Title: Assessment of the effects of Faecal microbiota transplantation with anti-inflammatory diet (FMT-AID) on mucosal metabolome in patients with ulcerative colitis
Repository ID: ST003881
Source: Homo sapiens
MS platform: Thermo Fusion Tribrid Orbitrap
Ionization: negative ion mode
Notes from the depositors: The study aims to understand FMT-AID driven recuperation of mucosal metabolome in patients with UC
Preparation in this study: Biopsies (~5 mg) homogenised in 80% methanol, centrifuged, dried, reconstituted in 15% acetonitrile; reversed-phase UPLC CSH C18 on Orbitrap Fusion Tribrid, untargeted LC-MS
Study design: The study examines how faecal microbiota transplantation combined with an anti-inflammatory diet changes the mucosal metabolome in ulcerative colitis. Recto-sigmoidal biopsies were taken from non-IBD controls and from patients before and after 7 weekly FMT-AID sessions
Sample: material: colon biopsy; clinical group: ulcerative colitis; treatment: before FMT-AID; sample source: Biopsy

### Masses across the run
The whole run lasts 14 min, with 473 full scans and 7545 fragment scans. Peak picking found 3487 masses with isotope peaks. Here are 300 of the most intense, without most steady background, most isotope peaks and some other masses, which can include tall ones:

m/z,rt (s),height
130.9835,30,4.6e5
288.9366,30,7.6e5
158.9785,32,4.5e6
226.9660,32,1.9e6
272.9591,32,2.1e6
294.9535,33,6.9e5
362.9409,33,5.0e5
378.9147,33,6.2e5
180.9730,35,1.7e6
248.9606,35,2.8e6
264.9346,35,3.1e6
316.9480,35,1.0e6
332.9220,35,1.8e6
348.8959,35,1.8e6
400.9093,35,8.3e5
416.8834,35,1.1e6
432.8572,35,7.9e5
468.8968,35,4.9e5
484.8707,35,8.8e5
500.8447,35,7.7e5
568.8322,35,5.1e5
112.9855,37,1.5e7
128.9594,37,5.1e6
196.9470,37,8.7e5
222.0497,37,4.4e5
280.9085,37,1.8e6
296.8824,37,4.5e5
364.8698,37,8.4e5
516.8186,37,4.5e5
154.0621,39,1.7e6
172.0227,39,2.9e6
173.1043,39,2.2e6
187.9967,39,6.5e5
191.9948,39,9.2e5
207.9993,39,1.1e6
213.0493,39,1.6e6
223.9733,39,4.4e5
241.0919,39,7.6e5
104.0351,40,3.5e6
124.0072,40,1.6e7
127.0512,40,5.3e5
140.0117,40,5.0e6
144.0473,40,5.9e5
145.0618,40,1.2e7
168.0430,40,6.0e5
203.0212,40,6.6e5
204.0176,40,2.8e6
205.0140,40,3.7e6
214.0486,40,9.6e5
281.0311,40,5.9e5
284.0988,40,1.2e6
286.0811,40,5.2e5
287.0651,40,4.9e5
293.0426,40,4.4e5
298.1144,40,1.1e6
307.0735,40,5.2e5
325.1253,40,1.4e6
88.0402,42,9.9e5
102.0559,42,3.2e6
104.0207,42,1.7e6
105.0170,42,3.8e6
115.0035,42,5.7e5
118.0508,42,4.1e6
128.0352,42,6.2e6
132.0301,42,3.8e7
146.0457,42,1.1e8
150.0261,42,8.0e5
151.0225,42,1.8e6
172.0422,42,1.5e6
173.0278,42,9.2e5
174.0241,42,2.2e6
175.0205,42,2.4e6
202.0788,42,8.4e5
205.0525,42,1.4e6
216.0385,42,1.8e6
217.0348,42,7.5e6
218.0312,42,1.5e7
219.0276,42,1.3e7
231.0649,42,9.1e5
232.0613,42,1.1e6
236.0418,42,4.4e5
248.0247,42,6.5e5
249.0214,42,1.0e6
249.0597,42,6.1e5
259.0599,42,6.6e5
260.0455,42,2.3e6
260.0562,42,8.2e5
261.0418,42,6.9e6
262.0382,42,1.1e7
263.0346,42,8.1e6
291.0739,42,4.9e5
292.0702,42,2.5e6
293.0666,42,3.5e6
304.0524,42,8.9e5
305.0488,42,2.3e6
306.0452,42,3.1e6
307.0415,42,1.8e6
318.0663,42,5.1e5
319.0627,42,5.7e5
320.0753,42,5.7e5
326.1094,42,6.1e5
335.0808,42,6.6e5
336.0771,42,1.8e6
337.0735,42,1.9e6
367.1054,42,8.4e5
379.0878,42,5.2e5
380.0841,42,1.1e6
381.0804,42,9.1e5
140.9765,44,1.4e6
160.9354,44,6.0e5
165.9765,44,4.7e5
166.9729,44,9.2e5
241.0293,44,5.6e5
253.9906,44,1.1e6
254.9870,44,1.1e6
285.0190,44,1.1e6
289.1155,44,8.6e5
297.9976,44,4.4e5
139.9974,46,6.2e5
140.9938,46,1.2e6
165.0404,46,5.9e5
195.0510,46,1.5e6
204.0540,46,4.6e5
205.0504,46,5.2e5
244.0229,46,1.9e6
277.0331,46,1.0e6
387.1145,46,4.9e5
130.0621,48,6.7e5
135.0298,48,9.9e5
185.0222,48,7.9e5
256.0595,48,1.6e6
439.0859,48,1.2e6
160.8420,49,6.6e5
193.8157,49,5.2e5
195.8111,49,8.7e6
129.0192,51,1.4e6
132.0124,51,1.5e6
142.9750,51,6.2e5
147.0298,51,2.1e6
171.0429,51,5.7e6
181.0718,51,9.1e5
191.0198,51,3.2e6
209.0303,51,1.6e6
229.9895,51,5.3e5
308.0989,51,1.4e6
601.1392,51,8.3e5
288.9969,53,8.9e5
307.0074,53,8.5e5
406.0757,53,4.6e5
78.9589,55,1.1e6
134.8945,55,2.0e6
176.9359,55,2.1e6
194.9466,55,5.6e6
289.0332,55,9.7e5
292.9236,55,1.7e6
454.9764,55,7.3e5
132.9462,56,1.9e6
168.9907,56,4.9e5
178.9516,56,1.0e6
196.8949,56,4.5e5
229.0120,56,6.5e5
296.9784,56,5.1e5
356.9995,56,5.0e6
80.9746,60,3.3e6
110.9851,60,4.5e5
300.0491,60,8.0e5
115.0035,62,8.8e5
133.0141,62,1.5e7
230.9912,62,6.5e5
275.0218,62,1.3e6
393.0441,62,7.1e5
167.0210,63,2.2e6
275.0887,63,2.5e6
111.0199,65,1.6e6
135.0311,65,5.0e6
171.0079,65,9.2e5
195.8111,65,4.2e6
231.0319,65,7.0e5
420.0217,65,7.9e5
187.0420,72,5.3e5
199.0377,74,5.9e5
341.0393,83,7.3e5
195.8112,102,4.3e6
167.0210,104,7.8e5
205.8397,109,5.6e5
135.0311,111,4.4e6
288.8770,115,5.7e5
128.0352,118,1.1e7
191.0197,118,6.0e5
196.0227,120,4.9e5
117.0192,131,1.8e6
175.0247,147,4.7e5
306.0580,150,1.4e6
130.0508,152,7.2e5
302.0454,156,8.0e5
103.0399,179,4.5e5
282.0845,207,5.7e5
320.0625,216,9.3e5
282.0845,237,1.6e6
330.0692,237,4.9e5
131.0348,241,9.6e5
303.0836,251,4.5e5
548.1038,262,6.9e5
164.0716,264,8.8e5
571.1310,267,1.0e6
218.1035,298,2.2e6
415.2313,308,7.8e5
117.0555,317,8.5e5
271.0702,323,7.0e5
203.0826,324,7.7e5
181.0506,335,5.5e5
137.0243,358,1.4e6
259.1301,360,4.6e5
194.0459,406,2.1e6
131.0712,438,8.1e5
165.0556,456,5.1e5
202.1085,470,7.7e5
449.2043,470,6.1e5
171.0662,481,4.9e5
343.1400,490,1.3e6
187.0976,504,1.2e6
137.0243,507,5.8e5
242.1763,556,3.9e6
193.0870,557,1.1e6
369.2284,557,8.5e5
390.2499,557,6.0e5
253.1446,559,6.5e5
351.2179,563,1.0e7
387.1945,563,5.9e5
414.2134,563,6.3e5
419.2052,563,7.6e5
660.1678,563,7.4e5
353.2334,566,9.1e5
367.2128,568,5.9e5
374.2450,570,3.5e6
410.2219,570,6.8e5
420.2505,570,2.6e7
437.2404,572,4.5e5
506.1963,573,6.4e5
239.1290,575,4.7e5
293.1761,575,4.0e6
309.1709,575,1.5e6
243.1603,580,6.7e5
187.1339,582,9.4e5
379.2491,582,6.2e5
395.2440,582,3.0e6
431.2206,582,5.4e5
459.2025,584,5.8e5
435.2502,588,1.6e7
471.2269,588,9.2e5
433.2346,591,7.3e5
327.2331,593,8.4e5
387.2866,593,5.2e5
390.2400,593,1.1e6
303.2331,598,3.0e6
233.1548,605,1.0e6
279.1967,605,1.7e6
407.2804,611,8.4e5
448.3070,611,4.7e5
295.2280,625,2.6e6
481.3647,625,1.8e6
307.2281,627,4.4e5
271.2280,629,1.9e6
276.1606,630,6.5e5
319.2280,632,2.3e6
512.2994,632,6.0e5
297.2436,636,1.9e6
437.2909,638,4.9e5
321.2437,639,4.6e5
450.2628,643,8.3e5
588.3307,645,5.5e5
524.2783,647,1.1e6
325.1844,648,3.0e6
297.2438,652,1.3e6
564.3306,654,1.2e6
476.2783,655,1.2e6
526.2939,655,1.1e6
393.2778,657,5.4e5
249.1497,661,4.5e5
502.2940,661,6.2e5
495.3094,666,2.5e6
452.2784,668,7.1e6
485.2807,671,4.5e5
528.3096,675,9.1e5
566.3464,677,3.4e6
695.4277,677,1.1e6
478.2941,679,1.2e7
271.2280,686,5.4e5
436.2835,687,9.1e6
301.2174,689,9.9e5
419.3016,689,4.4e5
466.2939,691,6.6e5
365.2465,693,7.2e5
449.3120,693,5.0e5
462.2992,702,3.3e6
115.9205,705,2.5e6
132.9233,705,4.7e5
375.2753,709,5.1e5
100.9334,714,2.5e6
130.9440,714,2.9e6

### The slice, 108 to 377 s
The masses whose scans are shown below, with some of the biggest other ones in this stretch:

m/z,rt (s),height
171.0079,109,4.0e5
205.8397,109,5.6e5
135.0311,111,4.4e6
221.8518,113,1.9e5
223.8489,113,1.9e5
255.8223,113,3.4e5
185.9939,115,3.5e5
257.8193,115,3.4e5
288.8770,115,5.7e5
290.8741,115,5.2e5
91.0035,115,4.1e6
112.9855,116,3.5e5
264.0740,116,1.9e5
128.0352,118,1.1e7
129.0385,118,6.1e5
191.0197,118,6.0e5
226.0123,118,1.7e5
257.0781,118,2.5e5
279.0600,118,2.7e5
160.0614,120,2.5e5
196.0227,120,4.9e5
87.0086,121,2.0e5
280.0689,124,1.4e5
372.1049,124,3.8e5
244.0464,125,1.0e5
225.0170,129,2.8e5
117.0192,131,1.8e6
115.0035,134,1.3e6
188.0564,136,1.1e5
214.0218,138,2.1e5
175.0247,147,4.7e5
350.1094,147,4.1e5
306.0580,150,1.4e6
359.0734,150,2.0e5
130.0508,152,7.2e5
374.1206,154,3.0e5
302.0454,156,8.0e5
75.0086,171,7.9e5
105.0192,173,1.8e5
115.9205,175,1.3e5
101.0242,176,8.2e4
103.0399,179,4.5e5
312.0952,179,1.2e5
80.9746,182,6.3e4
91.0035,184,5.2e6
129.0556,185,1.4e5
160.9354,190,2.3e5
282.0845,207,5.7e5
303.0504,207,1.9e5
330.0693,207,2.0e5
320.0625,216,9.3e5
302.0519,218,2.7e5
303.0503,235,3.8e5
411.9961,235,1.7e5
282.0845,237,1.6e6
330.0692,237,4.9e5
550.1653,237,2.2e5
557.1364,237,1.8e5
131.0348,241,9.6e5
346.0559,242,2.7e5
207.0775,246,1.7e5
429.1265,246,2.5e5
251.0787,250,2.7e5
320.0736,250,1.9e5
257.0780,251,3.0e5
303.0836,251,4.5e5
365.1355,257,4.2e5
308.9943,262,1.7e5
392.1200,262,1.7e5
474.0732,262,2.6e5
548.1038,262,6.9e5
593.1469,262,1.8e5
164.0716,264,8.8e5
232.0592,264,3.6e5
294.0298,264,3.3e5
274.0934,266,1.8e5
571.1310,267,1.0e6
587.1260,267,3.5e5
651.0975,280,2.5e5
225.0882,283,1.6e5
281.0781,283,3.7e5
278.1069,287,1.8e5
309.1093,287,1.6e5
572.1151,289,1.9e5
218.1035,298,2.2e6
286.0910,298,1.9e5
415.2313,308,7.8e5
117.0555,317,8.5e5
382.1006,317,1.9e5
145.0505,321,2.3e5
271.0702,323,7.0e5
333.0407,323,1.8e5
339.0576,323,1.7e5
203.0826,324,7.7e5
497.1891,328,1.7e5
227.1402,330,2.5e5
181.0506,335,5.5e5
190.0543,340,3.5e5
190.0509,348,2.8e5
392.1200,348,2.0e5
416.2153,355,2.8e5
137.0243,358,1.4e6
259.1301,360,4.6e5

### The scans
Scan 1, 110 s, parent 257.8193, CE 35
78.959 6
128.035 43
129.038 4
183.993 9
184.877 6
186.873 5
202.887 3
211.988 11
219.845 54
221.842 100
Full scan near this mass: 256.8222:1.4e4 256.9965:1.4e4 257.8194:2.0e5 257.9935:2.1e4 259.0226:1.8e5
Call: Likely inorganic or metal-containing ion. Confidence 0.80.

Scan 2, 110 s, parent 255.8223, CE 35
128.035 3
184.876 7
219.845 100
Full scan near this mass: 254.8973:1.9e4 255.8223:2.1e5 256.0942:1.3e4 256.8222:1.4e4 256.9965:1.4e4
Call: Likely inorganic or metal-containing ion. This scan alone may not settle the call. Confidence 0.78.

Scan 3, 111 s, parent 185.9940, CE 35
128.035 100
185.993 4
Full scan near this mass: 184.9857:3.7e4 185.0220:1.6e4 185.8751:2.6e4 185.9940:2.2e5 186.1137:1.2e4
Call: C5H6ClNNaO3-; most likely C5H8ClNO3 as [M+Na-2H]-. No structure assigned. This ion alone may not settle the call. Confidence 0.74.
Annotated peaks:
- 185.993: C5H6ClNNaO3- (precursor)
- 128.035: C5H6NO3- (loss of ClNa)

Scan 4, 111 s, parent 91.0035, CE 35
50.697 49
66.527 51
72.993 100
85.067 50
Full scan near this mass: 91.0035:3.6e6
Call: Ion formula C2H3O4-; adduct and structure open. This scan alone may not settle the call.

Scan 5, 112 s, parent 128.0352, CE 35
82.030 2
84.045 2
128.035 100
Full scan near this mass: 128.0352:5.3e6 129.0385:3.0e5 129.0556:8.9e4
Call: Ion formula C5H6NO3-; adduct and structure open. Confidence 1.00. Likely class: Carboxylic acids and derivatives.
Annotated peaks:
- 128.035: C5H6NO3- (precursor)
- 84.045: C4H6NO- (loss of CO2)
- 82.030: C4H4NO- (loss of CH2O2)

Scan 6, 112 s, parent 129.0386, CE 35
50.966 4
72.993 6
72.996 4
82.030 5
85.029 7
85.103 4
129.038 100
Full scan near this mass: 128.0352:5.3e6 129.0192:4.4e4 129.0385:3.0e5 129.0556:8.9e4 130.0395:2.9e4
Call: Ion formula C5H6NO3-; adduct and structure open. What was isolated is the M+1 isotope of that ion. Confidence 0.96.

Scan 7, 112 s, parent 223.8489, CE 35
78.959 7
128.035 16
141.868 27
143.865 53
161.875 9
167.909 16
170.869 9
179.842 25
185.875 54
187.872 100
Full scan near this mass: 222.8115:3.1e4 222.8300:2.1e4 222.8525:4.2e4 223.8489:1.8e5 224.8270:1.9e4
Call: Likely inorganic or metal-containing ion. Confidence 0.80.

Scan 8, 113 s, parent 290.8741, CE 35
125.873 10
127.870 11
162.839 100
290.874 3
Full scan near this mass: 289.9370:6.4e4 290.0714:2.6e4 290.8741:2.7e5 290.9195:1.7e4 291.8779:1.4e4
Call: Likely inorganic or metal-containing ion. Confidence 0.80.

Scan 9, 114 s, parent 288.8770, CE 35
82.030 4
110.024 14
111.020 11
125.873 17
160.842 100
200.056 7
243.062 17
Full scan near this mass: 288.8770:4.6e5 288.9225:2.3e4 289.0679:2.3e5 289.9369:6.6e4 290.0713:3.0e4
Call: Likely inorganic or metal-containing ion. This scan alone may not settle the call. Confidence 0.78.

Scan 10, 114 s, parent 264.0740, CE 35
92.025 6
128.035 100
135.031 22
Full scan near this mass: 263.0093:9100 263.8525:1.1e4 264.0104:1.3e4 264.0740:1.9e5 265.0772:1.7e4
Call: Ion formula C10H10N5O4-; adduct and structure open. Confidence 0.99. Likely class: Carboxylic acids and derivatives.
Annotated peaks:
- 135.031: C5H3N4O-
- 128.035: C5H6NO3-
- 92.025: C4H2N3-

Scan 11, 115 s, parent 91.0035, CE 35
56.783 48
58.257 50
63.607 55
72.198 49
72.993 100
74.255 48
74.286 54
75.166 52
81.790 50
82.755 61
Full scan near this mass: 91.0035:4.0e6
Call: Best ion formula, uncertain: C2H3O4-. This scan alone may not settle the call. Much of the strong signal is not assigned to this ion.

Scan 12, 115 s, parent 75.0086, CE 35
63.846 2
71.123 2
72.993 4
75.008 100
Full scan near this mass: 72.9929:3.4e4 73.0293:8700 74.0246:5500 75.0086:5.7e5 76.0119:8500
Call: Ion formula C2H3O3-; adduct and structure open. This scan alone may not settle the call.

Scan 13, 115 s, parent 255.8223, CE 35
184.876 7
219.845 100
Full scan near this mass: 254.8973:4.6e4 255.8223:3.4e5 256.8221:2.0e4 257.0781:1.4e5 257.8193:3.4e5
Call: Likely inorganic or metal-containing ion. Confidence 0.80.

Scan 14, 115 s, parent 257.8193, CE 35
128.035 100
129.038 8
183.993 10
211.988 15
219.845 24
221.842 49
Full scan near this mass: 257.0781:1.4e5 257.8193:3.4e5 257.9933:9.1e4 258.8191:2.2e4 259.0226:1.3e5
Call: Likely inorganic or metal-containing ion. This scan alone may not settle the call. Confidence 0.78.

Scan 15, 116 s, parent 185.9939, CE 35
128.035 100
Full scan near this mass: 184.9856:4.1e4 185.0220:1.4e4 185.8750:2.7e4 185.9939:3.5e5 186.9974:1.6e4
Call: C5H6ClNNaO3-; most likely C5H8ClNO3 as [M+Na-2H]-. No structure assigned. This ion alone may not settle the call. Confidence 0.75.
Annotated peaks:
- 128.035: C5H6NO3- (loss of ClNa)

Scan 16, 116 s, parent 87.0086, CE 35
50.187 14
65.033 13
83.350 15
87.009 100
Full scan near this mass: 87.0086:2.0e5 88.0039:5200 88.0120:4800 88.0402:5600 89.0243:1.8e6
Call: Best ion formula, uncertain: C3H3O3-. This ion alone may not settle the call.

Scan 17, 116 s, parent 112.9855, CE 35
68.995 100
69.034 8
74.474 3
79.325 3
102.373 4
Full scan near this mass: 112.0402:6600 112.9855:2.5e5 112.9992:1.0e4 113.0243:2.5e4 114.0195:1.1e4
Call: [M-H]- of C2HF3O2, probably Trifluoroacetic acid, O=C(O)C(F)(F)F. Confidence 0.76. Likely class: Carboxylic acids and derivatives. This scan alone may not settle the call.
Ranked candidates for C2HF3O2 [M-H]-:
- Trifluoroacetic acid, O=C(O)C(F)(F)F (0.76)
- something else (0.24)
Annotated peaks:
- 68.995: CF3- (loss of CO2)

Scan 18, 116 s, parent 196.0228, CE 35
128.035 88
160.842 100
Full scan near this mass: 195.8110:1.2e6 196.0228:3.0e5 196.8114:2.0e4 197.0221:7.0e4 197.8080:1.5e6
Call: Appears at about the same time as scan 5, and together they fit one molecule, C5H7NO3, as [M-H]- there and [M-H+HCOONa]- here. So this ion is probably C6H7NNaO5-.

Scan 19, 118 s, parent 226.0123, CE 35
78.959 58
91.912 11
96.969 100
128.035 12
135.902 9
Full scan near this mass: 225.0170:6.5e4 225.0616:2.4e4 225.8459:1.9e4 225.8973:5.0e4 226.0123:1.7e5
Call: C5H9NO7P-; most likely C5H10NO7P as [M-H]-. No structure assigned. Confidence 1.00. Likely class: Carboxylic acids and derivatives.
Ranked candidates for C5H10NO7P [M-H]-:
- gamma-Glutamyl phosphate, NC(CCC(=O)OP(=O)(O)O)C(=O)O (0.29)
- something else (0.71)
Annotated peaks:
- 128.035: C5H6NO3- (loss of H3PO4)
- 96.969: H2O4P-
- 78.959: O3P-

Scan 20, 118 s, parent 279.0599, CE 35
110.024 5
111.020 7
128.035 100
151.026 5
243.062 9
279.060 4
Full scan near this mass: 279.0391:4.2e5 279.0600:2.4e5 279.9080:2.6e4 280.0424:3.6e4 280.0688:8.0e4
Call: Appears at about the same time as scan 5, and the two masses fit one molecule, C5H7NO3, as [M-H]- there and [2M+Na-2H]- here. That would make the ion C10H12N2NaO6-.
Annotated peaks:
- 279.060: C10H12N2NaO6- (precursor)
- 243.062: C9H11N2O6- (loss of CHNa)
- 128.035: C5H6NO3-
- 111.020: C4H3N2O2-
- 110.024: C5H4NO2-

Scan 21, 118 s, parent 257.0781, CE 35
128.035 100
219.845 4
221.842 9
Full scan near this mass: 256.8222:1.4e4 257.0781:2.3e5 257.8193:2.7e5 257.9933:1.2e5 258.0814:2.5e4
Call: Comes out with scan 5, and the two masses fit one molecule, C5H7NO3, as [M-H]- there and [2M-H]- here. The ion is then C10H13N2O6-.
Annotated peaks:
- 128.035: C5H6NO3-

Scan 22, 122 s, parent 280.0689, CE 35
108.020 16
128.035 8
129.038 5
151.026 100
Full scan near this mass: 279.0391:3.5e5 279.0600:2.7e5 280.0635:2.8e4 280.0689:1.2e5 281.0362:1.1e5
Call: C10H10N5O5-; most likely C10H11N5O5 as [M-H]-. No structure assigned. Confidence 0.99. Likely class: Carboxylic acids and derivatives.
Annotated peaks:
- 151.026: C5H3N4O2-
- 128.035: C5H6NO3-
- 108.020: C4H2N3O-

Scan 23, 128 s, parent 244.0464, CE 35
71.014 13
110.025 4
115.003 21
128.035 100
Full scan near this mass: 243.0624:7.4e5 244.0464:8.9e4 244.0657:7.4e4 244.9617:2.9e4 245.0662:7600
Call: Ion formula C9H10NO7-; adduct and structure open. Confidence 1.00.
Annotated peaks:
- 128.035: C5H6NO3-
- 115.003: C4H3O4-
- 110.025: C5H4NO2-
- 71.014: C3H3O2-

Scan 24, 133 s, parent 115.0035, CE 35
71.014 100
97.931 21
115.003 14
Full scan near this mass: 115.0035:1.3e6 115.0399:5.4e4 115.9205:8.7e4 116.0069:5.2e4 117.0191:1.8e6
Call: Ion formula C4H3O4-; adduct and structure open. May be an in-source fragment. Confidence 1.00.
Annotated peaks:
- 115.003: C4H3O4- (precursor)
- 71.014: C3H3O2- (loss of CO2)

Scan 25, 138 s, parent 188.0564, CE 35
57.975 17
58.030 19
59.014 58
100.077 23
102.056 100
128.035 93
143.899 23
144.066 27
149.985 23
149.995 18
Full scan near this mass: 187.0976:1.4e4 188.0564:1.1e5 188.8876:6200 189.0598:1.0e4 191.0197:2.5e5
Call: Ion formula C7H10NO5-; adduct and structure open. Confidence 1.00. Likely class: Carboxylic acids and derivatives.
Annotated peaks:
- 144.066: C6H10NO3- (loss of CO2)
- 128.035: C5H6NO3- (loss of C2H4O2)
- 102.056: C4H8NO2- (loss of C3H2O3)
- 100.077: C5H10NO- (loss of C2O4)
- 59.014: C2H3O2-
- 58.030: C2H4NO-

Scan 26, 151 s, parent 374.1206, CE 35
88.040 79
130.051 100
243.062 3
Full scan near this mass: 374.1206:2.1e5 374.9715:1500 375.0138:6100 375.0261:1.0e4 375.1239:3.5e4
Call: Ion C14H20N3O9-; neutral C14H21N3O9, RDBE 6; structure open.
Annotated peaks:
- 130.051: C5H8NO3-
- 88.040: C3H6NO2-

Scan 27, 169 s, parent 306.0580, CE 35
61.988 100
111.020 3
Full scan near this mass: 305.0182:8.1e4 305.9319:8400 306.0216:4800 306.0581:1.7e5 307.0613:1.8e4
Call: Level 4: C9H12N3O9-.

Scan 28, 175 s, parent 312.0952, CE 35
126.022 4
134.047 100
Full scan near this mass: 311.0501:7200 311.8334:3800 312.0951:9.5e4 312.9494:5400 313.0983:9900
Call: Ion formula C11H14N5O6-; adduct and structure open. Confidence 0.92.
Annotated peaks:
- 134.047: C5H4N5-

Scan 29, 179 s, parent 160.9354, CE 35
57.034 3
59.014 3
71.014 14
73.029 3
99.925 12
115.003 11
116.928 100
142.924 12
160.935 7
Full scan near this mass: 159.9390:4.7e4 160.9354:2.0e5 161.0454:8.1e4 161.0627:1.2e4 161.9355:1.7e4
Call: Reads as iron adduct ion (FeCH3N3OS-). Confidence 0.95.

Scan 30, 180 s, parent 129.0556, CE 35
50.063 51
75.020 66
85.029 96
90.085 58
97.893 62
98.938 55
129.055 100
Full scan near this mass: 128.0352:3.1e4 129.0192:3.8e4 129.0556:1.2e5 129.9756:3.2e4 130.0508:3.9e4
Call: Best ion formula, uncertain: C6H9O3-. Much of the strong signal is not assigned to this ion.

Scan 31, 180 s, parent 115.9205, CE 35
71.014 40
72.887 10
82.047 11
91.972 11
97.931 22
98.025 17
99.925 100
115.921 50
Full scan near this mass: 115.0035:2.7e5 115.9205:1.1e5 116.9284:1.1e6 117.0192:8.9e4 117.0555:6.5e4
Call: Likely inorganic or metal-containing ion. Confidence 0.80.

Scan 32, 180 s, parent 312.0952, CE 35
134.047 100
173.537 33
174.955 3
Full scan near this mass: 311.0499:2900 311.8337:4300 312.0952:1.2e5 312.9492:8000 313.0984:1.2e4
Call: Ion formula C11H14N5O6-; adduct and structure open. Confidence 1.00.
Annotated peaks:
- 134.047: C5H4N5-

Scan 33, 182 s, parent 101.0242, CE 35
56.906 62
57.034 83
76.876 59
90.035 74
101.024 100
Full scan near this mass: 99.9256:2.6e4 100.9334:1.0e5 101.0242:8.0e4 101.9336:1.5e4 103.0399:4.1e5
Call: Best ion formula, uncertain: C4H5O3-. Much of the strong signal is not assigned to this ion. The spectrum may be mixed.

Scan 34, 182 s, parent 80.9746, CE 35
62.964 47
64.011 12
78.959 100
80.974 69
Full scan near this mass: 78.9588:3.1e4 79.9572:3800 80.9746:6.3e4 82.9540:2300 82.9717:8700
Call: Best ion formula, uncertain: H2O3P-. May be an in-source fragment.

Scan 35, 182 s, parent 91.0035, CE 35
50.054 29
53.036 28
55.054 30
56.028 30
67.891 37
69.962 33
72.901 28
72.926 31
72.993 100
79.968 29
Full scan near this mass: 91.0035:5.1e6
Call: Mass differences fit H2O to 72.993. No confident formula. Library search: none.

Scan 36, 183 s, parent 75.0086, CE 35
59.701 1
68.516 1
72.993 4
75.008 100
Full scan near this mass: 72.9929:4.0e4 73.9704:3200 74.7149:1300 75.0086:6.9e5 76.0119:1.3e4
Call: Ion formula C2H3O3-; adduct and structure open. This scan alone may not settle the call.

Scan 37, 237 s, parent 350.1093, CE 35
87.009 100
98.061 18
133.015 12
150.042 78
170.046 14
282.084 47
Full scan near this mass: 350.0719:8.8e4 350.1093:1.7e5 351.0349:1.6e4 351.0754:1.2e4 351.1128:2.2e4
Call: Mass differences fit C6H12O6 to 170.046. No confident formula. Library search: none.

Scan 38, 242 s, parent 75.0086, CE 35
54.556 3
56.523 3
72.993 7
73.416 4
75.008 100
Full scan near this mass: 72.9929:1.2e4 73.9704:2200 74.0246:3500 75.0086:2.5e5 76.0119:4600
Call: Ion formula C2H3O3-; adduct and structure open. This scan alone may not settle the call.

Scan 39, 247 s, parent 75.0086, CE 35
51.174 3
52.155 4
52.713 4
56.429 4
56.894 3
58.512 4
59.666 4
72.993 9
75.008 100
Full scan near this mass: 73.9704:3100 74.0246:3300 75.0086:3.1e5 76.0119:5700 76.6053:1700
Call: Ion formula C2H3O3-; adduct and structure open. This scan alone may not settle the call.

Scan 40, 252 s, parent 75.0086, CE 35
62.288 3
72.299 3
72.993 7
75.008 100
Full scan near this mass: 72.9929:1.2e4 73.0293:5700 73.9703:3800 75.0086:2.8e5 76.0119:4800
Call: Ion formula C2H3O3-; adduct and structure open. This scan alone may not settle the call.

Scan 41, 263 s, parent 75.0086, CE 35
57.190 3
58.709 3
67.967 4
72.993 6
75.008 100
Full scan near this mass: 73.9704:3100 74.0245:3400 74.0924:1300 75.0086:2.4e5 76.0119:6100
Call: Ion formula C2H3O3-; adduct and structure open. This scan alone may not settle the call.

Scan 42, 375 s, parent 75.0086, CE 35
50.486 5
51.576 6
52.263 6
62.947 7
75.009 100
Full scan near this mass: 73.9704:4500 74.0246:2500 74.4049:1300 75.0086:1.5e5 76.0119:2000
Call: Ion formula C2H3O3-; adduct and structure open. This scan alone may not settle the call.

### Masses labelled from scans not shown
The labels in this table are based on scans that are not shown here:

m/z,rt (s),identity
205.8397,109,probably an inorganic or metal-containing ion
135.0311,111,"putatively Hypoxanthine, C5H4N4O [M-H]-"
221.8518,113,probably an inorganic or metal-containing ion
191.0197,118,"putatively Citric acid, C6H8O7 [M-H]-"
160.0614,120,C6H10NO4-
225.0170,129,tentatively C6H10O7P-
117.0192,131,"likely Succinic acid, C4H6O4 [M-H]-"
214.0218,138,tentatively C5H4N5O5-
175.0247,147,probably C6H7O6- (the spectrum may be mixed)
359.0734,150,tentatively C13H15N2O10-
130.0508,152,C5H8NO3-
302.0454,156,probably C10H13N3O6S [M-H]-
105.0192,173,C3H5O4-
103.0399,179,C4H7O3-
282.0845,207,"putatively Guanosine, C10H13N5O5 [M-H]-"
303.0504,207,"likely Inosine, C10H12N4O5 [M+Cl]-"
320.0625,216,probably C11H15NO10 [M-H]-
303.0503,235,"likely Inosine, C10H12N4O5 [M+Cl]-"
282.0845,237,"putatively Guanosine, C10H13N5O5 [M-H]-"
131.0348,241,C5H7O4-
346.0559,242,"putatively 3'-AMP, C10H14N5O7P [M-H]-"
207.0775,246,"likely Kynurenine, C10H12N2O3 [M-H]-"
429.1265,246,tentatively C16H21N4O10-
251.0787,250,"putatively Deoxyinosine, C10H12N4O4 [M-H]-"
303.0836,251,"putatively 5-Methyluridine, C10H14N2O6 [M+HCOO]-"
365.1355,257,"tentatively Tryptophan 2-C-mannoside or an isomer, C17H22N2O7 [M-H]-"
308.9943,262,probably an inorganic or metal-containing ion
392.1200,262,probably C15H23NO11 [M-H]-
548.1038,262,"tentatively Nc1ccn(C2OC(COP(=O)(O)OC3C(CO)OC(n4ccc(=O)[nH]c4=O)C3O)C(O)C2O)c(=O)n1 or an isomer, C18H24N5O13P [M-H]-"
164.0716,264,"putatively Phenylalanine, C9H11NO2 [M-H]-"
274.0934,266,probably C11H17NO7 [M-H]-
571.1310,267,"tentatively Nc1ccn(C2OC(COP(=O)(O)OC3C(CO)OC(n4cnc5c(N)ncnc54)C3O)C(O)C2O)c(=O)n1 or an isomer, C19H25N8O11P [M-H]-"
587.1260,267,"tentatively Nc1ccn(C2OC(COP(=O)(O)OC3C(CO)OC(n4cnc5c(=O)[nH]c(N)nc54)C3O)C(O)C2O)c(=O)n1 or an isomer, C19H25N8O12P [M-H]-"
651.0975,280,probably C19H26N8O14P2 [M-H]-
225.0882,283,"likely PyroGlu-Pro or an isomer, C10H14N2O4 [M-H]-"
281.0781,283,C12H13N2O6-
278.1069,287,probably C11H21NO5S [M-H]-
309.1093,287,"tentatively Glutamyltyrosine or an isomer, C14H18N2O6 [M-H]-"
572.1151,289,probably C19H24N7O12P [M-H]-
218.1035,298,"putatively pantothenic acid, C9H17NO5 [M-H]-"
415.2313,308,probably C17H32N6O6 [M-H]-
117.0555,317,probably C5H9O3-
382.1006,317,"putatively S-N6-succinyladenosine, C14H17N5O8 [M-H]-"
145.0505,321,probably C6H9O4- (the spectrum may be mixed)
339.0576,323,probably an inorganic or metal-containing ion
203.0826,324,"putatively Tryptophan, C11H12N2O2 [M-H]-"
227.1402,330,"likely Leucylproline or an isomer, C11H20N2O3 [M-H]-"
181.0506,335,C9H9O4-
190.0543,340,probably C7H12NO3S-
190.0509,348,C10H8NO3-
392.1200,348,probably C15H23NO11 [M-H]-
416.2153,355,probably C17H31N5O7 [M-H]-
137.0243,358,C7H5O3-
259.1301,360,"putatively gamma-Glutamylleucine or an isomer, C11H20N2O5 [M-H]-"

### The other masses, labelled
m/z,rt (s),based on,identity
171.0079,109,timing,probably [M+Cl]- of the molecule that gives 135.0311 (putatively Hypoxanthine)
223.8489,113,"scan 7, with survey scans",probably an isotope peak of 221.8518
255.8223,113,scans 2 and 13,probably an inorganic or metal-containing ion
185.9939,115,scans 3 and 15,probably C5H8ClNO3 [M+Na-2H]-
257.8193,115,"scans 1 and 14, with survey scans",probably an isotope peak of 255.8223
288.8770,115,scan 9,probably an inorganic or metal-containing ion
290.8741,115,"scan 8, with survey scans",probably an isotope peak of 288.8770
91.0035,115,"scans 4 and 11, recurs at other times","probably C2H3O4- (perhaps background, or a peak's tail)"
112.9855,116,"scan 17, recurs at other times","likely Trifluoroacetic acid, C2HF3O2 [M-H]-, usually a lab contaminant (perhaps background, or a peak's tail)"
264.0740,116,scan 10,C10H10N5O4-
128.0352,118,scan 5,"C5H6NO3-, which with 196.0227, 257.0781 and 279.0600 fits [M-H]- of C5H7NO3"
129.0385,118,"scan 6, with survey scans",probably an isotope peak of 128.0352
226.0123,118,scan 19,probably C5H10NO7P [M-H]-
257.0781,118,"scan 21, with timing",probably [2M-H]- of the molecule that gives 128.0352 (C5H7NO3)
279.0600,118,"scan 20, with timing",probably [2M+Na-2H]- of the molecule that gives 128.0352 (C5H7NO3)
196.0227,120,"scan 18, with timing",probably [M-H+HCOONa]- of the molecule that gives 128.0352 (C5H7NO3)
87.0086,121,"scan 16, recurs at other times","tentatively C3H3O3- (perhaps background, or a peak's tail)"
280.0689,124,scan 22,probably C10H11N5O5 [M-H]-
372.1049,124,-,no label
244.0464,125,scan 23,C9H10NO7-
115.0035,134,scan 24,C4H3O4-
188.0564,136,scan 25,C7H10NO5-
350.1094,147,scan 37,no label
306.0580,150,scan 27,C9H12N3O9-
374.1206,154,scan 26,C14H20N3O9-
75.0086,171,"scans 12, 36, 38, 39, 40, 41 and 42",probably C2H3O3-
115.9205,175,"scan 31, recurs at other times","probably an inorganic or metal-containing ion (perhaps background, or a peak's tail)"
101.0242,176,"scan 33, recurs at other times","tentatively C4H5O3- (the spectrum may be mixed) (perhaps background, or a peak's tail)"
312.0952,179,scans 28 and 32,C11H14N5O6-
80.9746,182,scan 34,tentatively H2O3P-
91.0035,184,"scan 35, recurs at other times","no label (perhaps background, or a peak's tail)"
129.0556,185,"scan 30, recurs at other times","tentatively C6H9O3- (the spectrum may be mixed) (perhaps background, or a peak's tail)"
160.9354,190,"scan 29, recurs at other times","probably an iron adduct ion (perhaps background, or a peak's tail)"
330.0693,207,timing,probably [M+NO3]- of the molecule that gives 303.0504 (likely Inosine)
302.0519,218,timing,probably [M-H-H2O]- of the molecule that gives 320.0625 (C11H15NO10)
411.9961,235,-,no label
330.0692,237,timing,probably [M+NO3]- of the molecule that gives 303.0503 (likely Inosine)
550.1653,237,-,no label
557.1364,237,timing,probably [2M+Na-2H]- of the molecule that gives 303.0503 (likely Inosine)
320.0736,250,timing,probably [M+NO3]- of the molecule that gives 303.0836 (putatively 5-Methyluridine)
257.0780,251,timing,probably [M-H]- of the molecule that gives 303.0836 (putatively 5-Methyluridine)
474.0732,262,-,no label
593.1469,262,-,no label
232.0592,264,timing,probably [M-H+HCOONa]- of the molecule that gives 164.0716 (putatively Phenylalanine)
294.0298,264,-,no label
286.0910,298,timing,probably [M-H+HCOONa]- of the molecule that gives 218.1035 (putatively pantothenic acid)
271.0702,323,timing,probably [M-H+HCOONa]- of the molecule that gives 203.0826 (putatively Tryptophan)
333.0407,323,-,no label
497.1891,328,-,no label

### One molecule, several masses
- At 111 s, 2 masses probably come from one molecule, putatively Hypoxanthine (C5H4N4O): 135.0311 [M-H]- and 171.0079 [M+Cl]-.
- At 118 s, 4 masses probably come from one molecule, C5H7NO3: 128.0352 [M-H]-, 196.0227 [M-H+HCOONa]-, 257.0781 [2M-H]- and 279.0600 [2M+Na-2H]-.
- At 207 s, 2 masses probably come from one molecule, likely Inosine (C10H12N4O5): 303.0504 [M+Cl]- and 330.0693 [M+NO3]-.
- At 216 s, 2 masses probably come from one molecule, C11H15NO10: 320.0625 [M-H]- and 302.0519 [M-H-H2O]-.
- At 235 s, 3 masses probably come from one molecule, likely Inosine (C10H12N4O5): 303.0503 [M+Cl]-, 330.0692 [M+NO3]- and 557.1364 [2M+Na-2H]-.
- At 251 s, 3 masses probably come from one molecule, putatively 5-Methyluridine (C10H14N2O6): 303.0836 [M+HCOO]-, 257.0780 [M-H]- and 320.0736 [M+NO3]-.
- At 264 s, 2 masses probably come from one molecule, putatively Phenylalanine (C9H11NO2): 164.0716 [M-H]- and 232.0592 [M-H+HCOONa]-.
- At 298 s, 2 masses probably come from one molecule, putatively pantothenic acid (C9H17NO5): 218.1035 [M-H]- and 286.0910 [M-H+HCOONa]-.
- At 324 s, 2 masses probably come from one molecule, putatively Tryptophan (C11H12N2O2): 203.0826 [M-H]- and 271.0702 [M-H+HCOONa]-.